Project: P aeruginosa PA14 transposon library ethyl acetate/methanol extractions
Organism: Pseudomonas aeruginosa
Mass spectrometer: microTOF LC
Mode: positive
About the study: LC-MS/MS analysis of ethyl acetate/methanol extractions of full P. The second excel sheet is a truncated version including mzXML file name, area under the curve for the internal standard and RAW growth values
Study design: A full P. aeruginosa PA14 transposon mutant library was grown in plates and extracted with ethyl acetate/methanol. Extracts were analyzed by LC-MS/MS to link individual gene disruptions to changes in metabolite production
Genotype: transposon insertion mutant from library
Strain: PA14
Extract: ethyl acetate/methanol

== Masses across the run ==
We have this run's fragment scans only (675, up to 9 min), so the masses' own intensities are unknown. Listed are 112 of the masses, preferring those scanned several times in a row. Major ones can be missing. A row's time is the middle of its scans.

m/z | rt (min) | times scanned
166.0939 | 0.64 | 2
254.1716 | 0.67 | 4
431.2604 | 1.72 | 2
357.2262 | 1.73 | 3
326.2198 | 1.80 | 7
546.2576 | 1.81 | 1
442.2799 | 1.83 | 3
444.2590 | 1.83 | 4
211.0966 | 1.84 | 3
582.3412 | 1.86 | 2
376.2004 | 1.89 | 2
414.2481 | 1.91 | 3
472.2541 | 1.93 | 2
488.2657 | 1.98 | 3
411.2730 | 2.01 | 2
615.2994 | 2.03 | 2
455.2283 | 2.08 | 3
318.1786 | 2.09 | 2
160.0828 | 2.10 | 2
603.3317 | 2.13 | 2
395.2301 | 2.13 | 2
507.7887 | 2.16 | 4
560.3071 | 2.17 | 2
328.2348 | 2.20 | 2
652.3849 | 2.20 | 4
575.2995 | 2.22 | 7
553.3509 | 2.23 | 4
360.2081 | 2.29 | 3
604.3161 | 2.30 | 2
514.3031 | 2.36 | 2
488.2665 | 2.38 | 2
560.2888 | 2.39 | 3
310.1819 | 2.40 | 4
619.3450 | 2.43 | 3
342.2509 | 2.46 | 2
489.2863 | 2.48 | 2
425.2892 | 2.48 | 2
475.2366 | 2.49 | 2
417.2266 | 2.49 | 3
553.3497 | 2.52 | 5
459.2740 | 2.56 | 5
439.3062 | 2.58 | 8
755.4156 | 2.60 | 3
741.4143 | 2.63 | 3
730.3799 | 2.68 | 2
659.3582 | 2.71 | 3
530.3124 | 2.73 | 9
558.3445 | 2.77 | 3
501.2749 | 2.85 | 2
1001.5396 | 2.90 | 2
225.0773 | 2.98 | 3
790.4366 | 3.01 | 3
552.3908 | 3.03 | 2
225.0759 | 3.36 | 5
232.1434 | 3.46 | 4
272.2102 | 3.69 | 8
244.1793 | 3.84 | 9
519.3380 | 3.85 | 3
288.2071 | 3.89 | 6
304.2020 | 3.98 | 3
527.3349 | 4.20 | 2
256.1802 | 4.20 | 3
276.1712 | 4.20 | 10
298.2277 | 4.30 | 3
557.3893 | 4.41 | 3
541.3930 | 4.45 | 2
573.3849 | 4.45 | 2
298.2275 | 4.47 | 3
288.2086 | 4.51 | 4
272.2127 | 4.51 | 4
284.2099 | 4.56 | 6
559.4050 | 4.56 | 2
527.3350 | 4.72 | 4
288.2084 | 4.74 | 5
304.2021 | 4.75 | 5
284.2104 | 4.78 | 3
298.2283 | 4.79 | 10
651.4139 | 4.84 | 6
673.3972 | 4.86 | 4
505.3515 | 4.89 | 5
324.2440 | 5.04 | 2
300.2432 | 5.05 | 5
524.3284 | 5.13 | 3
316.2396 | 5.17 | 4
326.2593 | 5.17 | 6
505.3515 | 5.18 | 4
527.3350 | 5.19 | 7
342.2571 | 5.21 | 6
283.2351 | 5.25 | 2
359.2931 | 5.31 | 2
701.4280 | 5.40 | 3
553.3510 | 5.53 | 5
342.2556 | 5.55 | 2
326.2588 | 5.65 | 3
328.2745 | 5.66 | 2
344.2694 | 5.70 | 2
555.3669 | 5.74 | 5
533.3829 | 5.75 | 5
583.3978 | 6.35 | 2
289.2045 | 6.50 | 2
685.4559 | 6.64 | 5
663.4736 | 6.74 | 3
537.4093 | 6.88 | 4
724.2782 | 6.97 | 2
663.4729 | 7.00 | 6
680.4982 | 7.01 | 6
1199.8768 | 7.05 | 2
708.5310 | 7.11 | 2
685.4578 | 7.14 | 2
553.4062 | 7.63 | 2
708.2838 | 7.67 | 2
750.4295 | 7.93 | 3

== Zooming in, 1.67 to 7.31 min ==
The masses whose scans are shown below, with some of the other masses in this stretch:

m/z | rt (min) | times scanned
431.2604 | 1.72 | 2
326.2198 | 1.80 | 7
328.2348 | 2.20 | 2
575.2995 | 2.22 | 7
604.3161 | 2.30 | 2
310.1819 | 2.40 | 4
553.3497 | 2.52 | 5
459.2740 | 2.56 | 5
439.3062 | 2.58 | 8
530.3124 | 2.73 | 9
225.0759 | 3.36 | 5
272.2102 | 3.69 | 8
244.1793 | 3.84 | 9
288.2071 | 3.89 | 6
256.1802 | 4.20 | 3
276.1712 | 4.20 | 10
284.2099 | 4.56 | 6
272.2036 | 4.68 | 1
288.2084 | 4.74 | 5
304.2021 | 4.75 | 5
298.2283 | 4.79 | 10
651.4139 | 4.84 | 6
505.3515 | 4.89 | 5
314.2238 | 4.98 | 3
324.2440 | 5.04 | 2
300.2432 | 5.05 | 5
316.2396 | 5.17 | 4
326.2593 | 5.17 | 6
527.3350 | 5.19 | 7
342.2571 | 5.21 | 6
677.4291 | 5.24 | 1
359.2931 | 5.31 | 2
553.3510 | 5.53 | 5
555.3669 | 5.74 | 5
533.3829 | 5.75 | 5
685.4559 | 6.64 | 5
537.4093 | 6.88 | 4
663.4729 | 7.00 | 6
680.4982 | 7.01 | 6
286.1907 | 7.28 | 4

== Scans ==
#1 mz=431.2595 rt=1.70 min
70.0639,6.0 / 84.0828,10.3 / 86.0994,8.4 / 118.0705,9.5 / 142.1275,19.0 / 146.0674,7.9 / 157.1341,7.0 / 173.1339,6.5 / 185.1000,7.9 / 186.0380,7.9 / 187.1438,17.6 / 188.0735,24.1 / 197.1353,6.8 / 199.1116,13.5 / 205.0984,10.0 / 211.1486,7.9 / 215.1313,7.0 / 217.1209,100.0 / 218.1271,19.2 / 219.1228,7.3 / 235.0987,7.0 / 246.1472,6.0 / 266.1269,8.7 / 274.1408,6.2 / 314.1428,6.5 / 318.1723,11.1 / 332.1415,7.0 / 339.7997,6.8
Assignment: Ion formula probably C24H35N2O5+. This scan alone may not settle the call. (p = 0.75).
Peak assignments:
- 274.1408 C16H20NO3+
- 246.1472 C15H20NO2+
- 217.1209 C14H17O2+
- 211.1486 C16H19+
- 205.0984 C11H13N2O2+
- 199.1116 C14H15O+
- 187.1438 C9H19N2O2+
- 186.0380 C7H8NO5+
- 173.1339 C13H17+
- 157.1341 C8H17N2O+
- 70.0639 C4H8N+

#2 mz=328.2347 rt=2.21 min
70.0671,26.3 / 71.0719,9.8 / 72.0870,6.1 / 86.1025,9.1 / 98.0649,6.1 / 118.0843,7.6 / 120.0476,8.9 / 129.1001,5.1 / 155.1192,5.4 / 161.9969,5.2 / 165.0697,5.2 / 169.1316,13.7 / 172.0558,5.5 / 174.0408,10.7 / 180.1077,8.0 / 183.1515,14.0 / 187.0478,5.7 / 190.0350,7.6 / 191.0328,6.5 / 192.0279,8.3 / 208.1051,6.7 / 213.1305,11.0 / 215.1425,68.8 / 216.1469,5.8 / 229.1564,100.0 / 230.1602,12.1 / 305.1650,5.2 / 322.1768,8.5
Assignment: Ion formula probably C14H34NO7+. The call may need more than this one scan. Much of the strong signal is not assigned to this ion.

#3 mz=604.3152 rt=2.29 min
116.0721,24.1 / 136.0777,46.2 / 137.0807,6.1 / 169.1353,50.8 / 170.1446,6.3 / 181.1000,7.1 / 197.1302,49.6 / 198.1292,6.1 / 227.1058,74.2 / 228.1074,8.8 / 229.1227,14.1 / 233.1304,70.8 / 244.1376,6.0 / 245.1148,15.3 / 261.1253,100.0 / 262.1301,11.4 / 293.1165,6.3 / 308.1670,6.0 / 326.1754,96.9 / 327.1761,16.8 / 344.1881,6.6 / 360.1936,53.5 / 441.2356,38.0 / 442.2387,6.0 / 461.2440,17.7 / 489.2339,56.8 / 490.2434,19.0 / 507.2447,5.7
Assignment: Tentatively CC(C)C(N)C(=O)N1CCCC1C(=O)NC(Cc1ccc(O)cc1)C(=O)N1CCCC1C(=O)NC(CCC(N)=O)C(=O)O or a related isomer (C29H42N6O8, [M+H]+). The selected precursor is its M+1 isotope peak. (p = 0.61)

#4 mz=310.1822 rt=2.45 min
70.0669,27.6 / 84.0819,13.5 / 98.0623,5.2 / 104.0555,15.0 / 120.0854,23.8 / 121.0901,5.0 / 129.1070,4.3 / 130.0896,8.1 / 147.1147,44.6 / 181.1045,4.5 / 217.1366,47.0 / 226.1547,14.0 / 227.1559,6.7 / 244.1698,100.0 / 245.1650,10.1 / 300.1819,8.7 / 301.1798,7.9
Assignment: Ion formula probably C20H24NO2+. The call may need more than this one scan. Much of the strong signal is not assigned to this ion.

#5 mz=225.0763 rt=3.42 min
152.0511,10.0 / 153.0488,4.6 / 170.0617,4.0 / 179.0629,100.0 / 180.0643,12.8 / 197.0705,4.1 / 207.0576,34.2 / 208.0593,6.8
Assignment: Ion formula probably C12H9N4O+. Much of the strong signal is not assigned to this ion.

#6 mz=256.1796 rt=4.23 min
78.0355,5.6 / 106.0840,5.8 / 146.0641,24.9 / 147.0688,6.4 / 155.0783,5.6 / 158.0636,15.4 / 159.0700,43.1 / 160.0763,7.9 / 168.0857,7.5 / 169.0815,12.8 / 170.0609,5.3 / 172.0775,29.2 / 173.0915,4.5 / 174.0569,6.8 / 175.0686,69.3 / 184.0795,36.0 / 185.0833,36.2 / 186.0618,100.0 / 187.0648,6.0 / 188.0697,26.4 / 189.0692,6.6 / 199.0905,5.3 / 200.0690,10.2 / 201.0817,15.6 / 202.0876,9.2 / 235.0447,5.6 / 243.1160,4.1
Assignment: Reads as calcium adduct ion (CaC12H28N2O+). This scan alone may not settle the call. (p = 0.78)

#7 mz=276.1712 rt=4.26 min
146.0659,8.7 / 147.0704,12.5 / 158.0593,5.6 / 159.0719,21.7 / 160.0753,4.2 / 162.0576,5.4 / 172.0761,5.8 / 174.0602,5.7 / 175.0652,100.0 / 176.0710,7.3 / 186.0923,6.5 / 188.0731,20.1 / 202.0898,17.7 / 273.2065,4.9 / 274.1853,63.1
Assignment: Ion formula probably C15H22N3O2+. The call may need more than this one scan. Much of the strong signal is not assigned to this ion.

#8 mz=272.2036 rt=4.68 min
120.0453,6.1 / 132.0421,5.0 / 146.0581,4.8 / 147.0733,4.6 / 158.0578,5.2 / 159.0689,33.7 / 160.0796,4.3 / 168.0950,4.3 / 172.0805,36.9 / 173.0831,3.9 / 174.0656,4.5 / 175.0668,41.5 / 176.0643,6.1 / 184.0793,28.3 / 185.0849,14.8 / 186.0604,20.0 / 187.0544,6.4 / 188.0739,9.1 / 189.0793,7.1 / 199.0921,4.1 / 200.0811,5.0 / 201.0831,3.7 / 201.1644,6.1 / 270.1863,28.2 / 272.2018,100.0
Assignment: Likely formula C18H25NO ([M+H]+, ion C18H26NO+).

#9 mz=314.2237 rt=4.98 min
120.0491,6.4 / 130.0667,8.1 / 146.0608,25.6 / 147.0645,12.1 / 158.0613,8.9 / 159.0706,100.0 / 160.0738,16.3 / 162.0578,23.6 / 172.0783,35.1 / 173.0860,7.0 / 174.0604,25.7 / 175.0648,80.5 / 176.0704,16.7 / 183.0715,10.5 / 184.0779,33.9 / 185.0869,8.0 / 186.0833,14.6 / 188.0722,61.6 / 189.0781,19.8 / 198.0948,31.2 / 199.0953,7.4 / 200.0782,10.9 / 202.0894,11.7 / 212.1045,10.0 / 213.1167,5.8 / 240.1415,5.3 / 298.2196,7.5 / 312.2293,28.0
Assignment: Reads as calcium adduct ion (CaC17H33NNa+). (p = 0.66)

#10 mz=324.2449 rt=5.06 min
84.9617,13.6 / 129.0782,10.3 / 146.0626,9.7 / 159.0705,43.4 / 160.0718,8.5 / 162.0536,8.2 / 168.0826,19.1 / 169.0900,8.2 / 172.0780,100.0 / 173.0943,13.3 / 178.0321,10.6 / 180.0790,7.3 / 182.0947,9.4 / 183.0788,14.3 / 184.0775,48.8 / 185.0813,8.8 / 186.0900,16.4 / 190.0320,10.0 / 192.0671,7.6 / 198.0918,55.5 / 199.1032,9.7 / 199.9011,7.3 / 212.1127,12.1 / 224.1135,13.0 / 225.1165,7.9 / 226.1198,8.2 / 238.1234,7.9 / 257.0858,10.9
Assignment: Reads as calcium adduct ion (CaC17H36N2O+). (p = 0.70)

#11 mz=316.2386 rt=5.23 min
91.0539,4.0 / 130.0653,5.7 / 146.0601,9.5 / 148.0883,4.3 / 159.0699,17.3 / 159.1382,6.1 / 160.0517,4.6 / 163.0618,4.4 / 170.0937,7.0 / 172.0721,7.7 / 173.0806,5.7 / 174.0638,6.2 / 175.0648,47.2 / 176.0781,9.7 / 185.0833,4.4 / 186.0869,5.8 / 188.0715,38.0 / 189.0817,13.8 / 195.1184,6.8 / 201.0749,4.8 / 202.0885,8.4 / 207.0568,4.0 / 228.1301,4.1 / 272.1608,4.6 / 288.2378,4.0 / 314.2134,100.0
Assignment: Reads as calcium adduct ion (CaC15H36N2O2+). This scan alone may not settle the call. (p = 0.53)

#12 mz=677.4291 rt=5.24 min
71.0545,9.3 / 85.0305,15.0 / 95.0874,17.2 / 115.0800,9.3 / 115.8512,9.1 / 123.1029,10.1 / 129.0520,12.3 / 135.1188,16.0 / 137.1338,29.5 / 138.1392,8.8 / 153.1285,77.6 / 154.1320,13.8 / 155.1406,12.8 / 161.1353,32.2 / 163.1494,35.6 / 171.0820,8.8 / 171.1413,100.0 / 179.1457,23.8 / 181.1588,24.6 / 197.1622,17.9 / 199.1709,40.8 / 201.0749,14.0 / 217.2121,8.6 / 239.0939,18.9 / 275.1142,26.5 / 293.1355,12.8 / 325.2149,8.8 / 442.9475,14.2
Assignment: Ion formula probably C42H58N2NaO4+. This ion alone may not settle the call. (p = 0.71).
Peak assignments:
- 293.1355 C23H17+
- 275.1142 C16H16N2NaO+
- 199.1709 C12H23O2+
- 197.1622 C9H22N2NaO+
- 181.1588 C12H21O+
- 171.0820 C12H11O+
- 163.1494 C12H19+
- 153.1285 C10H17O+
- 137.1338 C10H17+
- 129.0520 C4H10NaO3+
- 95.0874 C7H11+

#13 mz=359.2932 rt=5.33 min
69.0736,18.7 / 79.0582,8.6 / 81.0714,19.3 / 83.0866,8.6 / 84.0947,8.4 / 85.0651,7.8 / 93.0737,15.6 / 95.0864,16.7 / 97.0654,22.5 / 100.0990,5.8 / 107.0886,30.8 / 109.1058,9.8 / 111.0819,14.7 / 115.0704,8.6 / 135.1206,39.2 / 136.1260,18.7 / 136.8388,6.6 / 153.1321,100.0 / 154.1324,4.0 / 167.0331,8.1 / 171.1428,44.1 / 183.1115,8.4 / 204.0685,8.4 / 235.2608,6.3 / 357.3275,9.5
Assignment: Ion formula probably C24H39O2+. Much of the strong signal is not assigned to this ion.

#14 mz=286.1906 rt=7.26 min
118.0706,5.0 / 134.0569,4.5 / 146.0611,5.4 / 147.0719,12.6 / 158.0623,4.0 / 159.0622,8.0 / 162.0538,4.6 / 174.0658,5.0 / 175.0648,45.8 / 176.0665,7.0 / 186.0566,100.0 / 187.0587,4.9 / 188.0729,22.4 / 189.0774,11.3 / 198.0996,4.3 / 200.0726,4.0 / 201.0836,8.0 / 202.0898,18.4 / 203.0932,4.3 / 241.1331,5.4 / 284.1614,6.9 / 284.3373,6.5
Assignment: Reads as calcium adduct ion (CaC15H29NNa+). (p = 0.79)

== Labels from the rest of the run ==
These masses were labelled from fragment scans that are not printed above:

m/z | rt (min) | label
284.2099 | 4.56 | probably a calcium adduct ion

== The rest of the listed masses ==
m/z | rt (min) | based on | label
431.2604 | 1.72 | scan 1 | tentatively C24H35N2O5+
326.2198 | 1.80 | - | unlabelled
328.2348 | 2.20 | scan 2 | tentatively C14H34NO7+ (the spectrum may be mixed)
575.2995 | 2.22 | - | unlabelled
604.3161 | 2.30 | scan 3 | perhaps an isotope peak of C29H43N6O8+
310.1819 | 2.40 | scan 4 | tentatively C20H24NO2+ (the spectrum may be mixed)
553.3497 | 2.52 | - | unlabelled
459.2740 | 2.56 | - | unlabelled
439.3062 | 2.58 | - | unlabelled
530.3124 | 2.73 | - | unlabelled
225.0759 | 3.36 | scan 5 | tentatively C12H9N4O+ (the spectrum may be mixed)
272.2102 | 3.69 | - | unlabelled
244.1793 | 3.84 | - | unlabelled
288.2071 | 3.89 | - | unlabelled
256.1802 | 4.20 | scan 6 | probably a calcium adduct ion
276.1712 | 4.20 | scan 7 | tentatively C15H22N3O2+ (the spectrum may be mixed)
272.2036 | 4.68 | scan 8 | probably C18H25NO [M+H]+
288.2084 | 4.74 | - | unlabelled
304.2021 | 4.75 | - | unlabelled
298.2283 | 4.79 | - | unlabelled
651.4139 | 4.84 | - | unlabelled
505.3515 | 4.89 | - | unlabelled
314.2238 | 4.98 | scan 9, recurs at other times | probably a calcium adduct ion (perhaps background, or a peak's tail)
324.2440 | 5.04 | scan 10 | probably a calcium adduct ion
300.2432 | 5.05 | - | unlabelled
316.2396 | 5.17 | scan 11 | probably a calcium adduct ion
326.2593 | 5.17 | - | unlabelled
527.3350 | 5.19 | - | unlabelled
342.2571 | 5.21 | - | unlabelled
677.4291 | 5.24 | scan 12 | tentatively C42H58N2NaO4+
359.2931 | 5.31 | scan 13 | tentatively C24H39O2+ (the spectrum may be mixed)
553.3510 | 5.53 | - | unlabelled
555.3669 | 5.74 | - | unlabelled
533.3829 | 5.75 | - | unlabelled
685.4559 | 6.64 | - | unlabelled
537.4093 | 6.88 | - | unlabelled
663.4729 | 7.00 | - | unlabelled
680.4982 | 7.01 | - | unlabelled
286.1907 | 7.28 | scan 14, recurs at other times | probably a calcium adduct ion (perhaps background, or a peak's tail)